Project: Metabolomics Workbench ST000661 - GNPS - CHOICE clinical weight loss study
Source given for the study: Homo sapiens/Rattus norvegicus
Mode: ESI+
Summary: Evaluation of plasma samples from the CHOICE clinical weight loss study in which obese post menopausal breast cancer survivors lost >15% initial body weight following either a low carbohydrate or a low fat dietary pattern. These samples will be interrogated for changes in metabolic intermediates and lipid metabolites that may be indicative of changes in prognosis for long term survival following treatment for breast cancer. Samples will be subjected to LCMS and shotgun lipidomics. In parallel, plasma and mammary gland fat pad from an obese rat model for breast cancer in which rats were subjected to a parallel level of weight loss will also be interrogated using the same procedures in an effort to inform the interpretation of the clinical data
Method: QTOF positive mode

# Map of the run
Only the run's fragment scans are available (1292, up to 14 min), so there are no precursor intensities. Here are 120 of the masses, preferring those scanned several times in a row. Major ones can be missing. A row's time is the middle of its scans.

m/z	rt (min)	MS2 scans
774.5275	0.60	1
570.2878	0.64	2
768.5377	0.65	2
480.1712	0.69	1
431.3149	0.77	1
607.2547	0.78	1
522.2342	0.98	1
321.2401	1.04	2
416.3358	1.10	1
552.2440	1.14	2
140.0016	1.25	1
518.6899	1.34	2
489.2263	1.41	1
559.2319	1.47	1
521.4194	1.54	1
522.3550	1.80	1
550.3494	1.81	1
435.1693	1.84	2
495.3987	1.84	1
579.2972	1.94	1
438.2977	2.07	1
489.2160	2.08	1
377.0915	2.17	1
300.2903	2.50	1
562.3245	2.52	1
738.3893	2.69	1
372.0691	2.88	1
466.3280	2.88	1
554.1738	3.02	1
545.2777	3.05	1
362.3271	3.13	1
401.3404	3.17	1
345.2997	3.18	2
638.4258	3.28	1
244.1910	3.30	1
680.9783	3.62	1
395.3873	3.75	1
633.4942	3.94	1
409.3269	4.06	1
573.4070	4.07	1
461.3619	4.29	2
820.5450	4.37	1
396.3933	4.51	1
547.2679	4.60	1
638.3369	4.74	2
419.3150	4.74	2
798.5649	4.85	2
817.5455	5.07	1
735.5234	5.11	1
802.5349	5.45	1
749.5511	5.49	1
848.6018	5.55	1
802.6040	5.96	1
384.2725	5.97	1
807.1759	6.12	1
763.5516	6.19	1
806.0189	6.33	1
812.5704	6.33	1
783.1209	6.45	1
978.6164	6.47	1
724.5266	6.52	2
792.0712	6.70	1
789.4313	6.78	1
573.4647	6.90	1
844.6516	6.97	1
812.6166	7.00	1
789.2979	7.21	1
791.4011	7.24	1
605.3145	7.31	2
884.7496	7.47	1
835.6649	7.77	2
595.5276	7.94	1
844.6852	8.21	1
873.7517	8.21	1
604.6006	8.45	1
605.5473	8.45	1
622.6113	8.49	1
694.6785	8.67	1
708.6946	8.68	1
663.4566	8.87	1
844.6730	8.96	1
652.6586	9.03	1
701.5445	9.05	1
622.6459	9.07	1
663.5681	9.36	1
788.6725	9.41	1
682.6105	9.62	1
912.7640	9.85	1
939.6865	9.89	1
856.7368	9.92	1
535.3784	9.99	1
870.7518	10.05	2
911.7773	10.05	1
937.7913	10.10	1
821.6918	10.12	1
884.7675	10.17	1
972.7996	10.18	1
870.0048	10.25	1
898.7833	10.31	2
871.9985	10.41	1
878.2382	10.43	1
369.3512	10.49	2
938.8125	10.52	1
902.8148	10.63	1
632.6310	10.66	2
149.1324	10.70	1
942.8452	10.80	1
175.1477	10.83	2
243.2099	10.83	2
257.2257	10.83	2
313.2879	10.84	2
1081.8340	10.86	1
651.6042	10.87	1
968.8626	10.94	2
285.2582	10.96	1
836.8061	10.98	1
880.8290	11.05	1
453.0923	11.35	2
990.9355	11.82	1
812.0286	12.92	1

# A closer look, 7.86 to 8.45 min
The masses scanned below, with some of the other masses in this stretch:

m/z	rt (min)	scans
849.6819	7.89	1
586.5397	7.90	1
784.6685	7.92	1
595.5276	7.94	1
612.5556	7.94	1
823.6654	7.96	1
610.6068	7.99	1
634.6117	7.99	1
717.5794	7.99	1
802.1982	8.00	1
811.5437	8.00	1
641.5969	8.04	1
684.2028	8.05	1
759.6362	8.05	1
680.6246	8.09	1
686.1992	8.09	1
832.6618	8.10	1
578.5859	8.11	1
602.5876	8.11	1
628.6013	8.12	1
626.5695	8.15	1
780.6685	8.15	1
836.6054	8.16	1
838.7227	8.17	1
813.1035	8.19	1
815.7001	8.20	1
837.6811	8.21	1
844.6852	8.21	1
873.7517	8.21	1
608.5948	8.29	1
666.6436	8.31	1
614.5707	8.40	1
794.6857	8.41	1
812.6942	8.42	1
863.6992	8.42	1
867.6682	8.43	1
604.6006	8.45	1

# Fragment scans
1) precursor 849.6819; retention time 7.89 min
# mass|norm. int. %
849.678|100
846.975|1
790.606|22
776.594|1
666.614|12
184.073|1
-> Lipid SM 43:2;O2 (C48H95N2O6P, [M+Na]+); chains and positions are not fixed.
Fragment ions:
  m/z 790.606 C45H86NNaO6P+ (loss of C3H9N)
  m/z 849.678 C48H95N2NaO6P+ precursor

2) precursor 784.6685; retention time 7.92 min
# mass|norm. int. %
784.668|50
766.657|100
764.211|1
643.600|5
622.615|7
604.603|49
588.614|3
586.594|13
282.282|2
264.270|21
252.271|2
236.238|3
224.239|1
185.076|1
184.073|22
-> Ion C46H90NO8+, likely [M+H]+ of C46H89NO8; structure open. Likely class: Sphingolipids.
Fragment ions:
  m/z 264.270 C18H34N+
  m/z 586.594 C40H76NO+ (loss of C6H14O7)
  m/z 604.603 C40H78NO2+ (loss of C6H12O6)
  m/z 622.615 C40H80NO3+ (loss of C6H10O5)
  m/z 643.600 C43H79O3+
  m/z 766.657 C46H88NO7+ (loss of H2O)
  m/z 784.668 C46H90NO8+ precursor

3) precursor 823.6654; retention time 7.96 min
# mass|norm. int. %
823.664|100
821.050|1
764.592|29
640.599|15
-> Lipid SM 41:1;O2 (C46H93N2O6P, [M+Na]+); chains and positions are not fixed.
Fragment ions:
  m/z 764.592 C43H84NNaO6P+ (loss of C3H9N)
  m/z 823.664 C46H93N2NaO6P+ precursor

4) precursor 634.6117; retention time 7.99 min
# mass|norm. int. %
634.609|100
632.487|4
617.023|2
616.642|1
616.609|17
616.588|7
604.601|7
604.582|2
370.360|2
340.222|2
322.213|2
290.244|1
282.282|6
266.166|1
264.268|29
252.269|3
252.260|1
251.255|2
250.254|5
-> The fragments point to ceramide: Cer 18:1;O2/23:1, C41H79NO3, [M+H]+. Double-bond positions are not determined.
Fragment ions:
  m/z 250.254 C17H32N+
  m/z 252.269 C17H34N+
  m/z 264.268 C18H34N+
  m/z 604.601 C40H78NO2+ (loss of CH2O)
  m/z 634.609 C41H80NO3+ precursor

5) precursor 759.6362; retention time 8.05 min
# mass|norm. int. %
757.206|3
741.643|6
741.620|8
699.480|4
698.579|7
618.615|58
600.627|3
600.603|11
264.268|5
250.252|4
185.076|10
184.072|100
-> The ion is best explained as C43H88N2O6P+.
Fragment ions:
  m/z 264.268 C18H34N+
  m/z 618.615 C41H80NO2+ (loss of C2H8NO4P)

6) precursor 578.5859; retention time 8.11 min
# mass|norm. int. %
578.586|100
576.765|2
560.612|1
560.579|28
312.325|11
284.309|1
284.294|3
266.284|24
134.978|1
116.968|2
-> Composition C38H76NO2+; not identified further.
Fragment ions:
  m/z 266.284 C18H36N+
  m/z 284.294 C18H38NO+
  m/z 312.325 C20H42NO+
  m/z 560.579 C38H74NO+ (loss of H2O)
  m/z 578.586 C38H76NO2+ precursor

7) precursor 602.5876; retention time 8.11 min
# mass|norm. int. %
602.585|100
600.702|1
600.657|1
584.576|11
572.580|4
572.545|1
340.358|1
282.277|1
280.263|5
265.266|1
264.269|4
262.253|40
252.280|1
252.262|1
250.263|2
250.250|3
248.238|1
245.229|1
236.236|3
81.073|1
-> Composition C40H76NO2+; not identified further.
Fragment ions:
  m/z 236.236 C16H30N+
  m/z 262.253 C18H32N+
  m/z 264.269 C18H34N+
  m/z 280.263 C18H34NO+
  m/z 572.580 C39H74NO+ (loss of CH2O)
  m/z 584.576 C40H74NO+ (loss of H2O)
  m/z 602.585 C40H76NO2+ precursor

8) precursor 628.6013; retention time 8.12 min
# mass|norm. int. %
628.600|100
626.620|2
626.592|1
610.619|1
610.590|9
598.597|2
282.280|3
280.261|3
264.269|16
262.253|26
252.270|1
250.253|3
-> Lipid: Cer 42:3;O2 (C42H79NO3, [M+H-H2O]+).
Fragment ions:
  m/z 250.253 C17H32N+
  m/z 252.270 C17H34N+
  m/z 262.253 C18H32N+
  m/z 264.269 C18H34N+
  m/z 282.280 C18H36NO+
  m/z 598.597 C41H76NO+ (loss of CH2O)
  m/z 610.590 C42H76NO+ (loss of H2O)
  m/z 628.600 C42H78NO2+ precursor

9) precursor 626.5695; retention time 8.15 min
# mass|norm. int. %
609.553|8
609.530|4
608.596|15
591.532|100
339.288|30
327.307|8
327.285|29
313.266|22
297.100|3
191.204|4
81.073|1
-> Ion C38H76NO5+, likely [M+NH4]+ of C38H72O5; structure open. Likely class: Glycerolipids.
Fragment ions:
  m/z 327.307 C24H39+
  m/z 339.288 C21H39O3+
  m/z 591.532 C38H71O4+ (loss of H2O + NH3)

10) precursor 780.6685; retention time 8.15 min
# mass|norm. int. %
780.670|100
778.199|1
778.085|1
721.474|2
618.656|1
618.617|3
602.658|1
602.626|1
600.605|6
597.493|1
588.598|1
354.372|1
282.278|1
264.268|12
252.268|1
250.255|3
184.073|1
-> Ion C47H90NO7+, likely [M+H-H2O]+ of C47H91NO8; structure open.
Fragment ions:
  m/z 252.268 C17H34N+
  m/z 264.268 C18H34N+
  m/z 282.278 C18H36NO+
  m/z 354.372 C23H48NO+
  m/z 600.605 C41H78NO+ (loss of C6H12O6)
  m/z 602.626 C41H80NO+ (loss of C6H10O6)
  m/z 602.658 C42H84N+ (loss of C5H6O7)
  m/z 618.617 C41H80NO2+ (loss of C6H10O5)
  m/z 618.656 C42H84NO+ (loss of C5H6O6)
  m/z 780.670 C47H90NO7+ precursor

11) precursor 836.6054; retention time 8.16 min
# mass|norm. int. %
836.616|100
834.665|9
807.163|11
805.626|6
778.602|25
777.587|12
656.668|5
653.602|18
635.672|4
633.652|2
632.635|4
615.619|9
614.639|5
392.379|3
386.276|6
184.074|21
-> Tentative composition C46H88NNaO8P+. This ion alone may not settle the call.
Fragment ions:
  m/z 633.652 C43H85O2+
  m/z 635.672 C43H87O2+
  m/z 836.616 C46H88NNaO8P+ precursor

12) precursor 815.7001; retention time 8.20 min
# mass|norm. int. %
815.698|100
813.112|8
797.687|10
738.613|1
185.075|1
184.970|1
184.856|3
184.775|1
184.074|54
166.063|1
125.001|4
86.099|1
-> sphingomyelin; SM 42:1;O2; C47H95N2O6P; [M+H]+.
Fragment ions:
  m/z 125.001 C2H6O4P+
  m/z 184.074 C5H15NO4P+
  m/z 797.687 C47H94N2O5P+ (loss of H2O)
  m/z 815.698 C47H96N2O6P+ precursor

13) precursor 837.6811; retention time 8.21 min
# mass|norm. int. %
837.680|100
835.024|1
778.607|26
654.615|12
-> Appears at about the same time as scan 12, and together they fit one molecule, C47H95N2O6P, as [M+H]+ there and [M+Na]+ here. Lipid SM 42:1;O2 (C47H95N2O6P, [M+Na]+); chains and positions are not fixed.
Fragment ions:
  m/z 778.607 C44H86NNaO6P+ (loss of C3H9N)
  m/z 837.680 C47H95N2NaO6P+ precursor

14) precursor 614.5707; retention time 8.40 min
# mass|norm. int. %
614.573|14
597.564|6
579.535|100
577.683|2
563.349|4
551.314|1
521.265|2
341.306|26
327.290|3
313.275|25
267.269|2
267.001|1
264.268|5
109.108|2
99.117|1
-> Fragments are those of a diacylglycerol. Mass fits DG 16:0_18:0, C37H72O5, as [M+NH4]+.
Fragment ions:
  m/z 264.268 C18H34N+
  m/z 313.275 C19H37O3+
  m/z 341.306 C21H41O3+
  m/z 579.535 C37H71O4+ (loss of H2O + NH3)
  m/z 614.573 C37H76NO5+ precursor

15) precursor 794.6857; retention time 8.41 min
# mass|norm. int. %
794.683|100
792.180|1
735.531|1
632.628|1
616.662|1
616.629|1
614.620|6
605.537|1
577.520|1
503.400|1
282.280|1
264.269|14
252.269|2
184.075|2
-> Ion C48H92NO7+, likely [M+H-H2O]+ of C48H93NO8; structure open. Likely class: Sphingolipids.
Fragment ions:
  m/z 184.075 C12H10NO+
  m/z 252.269 C17H34N+
  m/z 264.269 C18H34N+
  m/z 282.280 C18H36NO+
  m/z 577.520 C37H69O4+
  m/z 605.537 C35H73O7+ (loss of C13H19N)
  m/z 614.620 C42H80NO+ (loss of C6H12O6)
  m/z 794.683 C48H92NO7+ precursor

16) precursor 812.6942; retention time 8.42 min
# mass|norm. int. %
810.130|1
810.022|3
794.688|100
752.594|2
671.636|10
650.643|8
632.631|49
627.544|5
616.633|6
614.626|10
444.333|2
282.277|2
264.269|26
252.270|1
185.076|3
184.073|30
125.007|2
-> Appears at about the same time as scan 15, and the two masses fit one molecule, C48H93NO8, as [M+H-H2O]+ there and [M+H]+ here. That would make the ion C48H94NO8+.
Fragment ions:
  m/z 264.269 C18H34N+
  m/z 614.626 C42H80NO+ (loss of C6H14O7)
  m/z 632.631 C42H82NO2+ (loss of C6H12O6)
  m/z 650.643 C42H84NO3+ (loss of C6H10O5)
  m/z 671.636 C45H83O3+
  m/z 794.688 C48H92NO7+ (loss of H2O)

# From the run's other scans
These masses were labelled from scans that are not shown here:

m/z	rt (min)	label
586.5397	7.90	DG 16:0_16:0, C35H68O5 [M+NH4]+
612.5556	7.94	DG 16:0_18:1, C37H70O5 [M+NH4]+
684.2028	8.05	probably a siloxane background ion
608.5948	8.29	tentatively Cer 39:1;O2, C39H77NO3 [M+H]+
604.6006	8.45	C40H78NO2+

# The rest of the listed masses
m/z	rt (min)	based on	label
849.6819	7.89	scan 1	SM 43:2;O2, C48H95N2O6P [M+Na]+
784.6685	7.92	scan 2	probably C46H89NO8 [M+H]+
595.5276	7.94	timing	probably [M+H]+ of the molecule that gives 612.5556 (DG 16:0_18:1)
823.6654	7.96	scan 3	SM 41:1;O2, C46H93N2O6P [M+Na]+
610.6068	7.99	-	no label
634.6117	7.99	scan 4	Cer 18:1;O2/23:1, C41H79NO3 [M+H]+
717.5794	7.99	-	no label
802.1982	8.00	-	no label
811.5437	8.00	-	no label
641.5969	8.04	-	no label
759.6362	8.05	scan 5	C43H88N2O6P+
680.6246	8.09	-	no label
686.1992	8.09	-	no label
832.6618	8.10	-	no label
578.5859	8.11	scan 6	C38H76NO2+
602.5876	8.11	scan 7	C40H76NO2+
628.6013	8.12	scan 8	Cer 42:3;O2, C42H79NO3 [M+H-H2O]+
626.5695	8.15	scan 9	probably C38H72O5 [M+NH4]+
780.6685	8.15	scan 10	probably C47H91NO8 [M+H-H2O]+
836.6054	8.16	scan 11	tentatively C46H88NNaO8P+
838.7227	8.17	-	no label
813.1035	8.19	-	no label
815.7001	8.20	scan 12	SM 42:1;O2, C47H95N2O6P [M+H]+
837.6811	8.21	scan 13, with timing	probably [M+Na]+ of the molecule that gives 815.7001 (SM 42:1;O2)
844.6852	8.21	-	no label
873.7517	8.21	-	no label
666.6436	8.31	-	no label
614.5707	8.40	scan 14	DG 16:0_18:0, C37H72O5 [M+NH4]+
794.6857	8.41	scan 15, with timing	probably [M+H-H2O]+ of the molecule that gives 812.6942 (C48H93NO8)
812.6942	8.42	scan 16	probably C48H93NO8 [M+H]+
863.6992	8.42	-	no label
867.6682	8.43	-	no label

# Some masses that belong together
- At 7.94 min, 2 masses probably come from one molecule, DG 16:0_18:1 (C37H70O5): 612.5556 [M+NH4]+ and 595.5276 [M+H]+.
- At 8.20 min, 2 masses probably come from one molecule, SM 42:1;O2 (C47H95N2O6P): 815.7001 [M+H]+ and 837.6811 [M+Na]+.
- At 8.42 min, 2 masses probably come from one molecule, C48H93NO8: 812.6942 [M+H]+ and 794.6857 [M+H-H2O]+.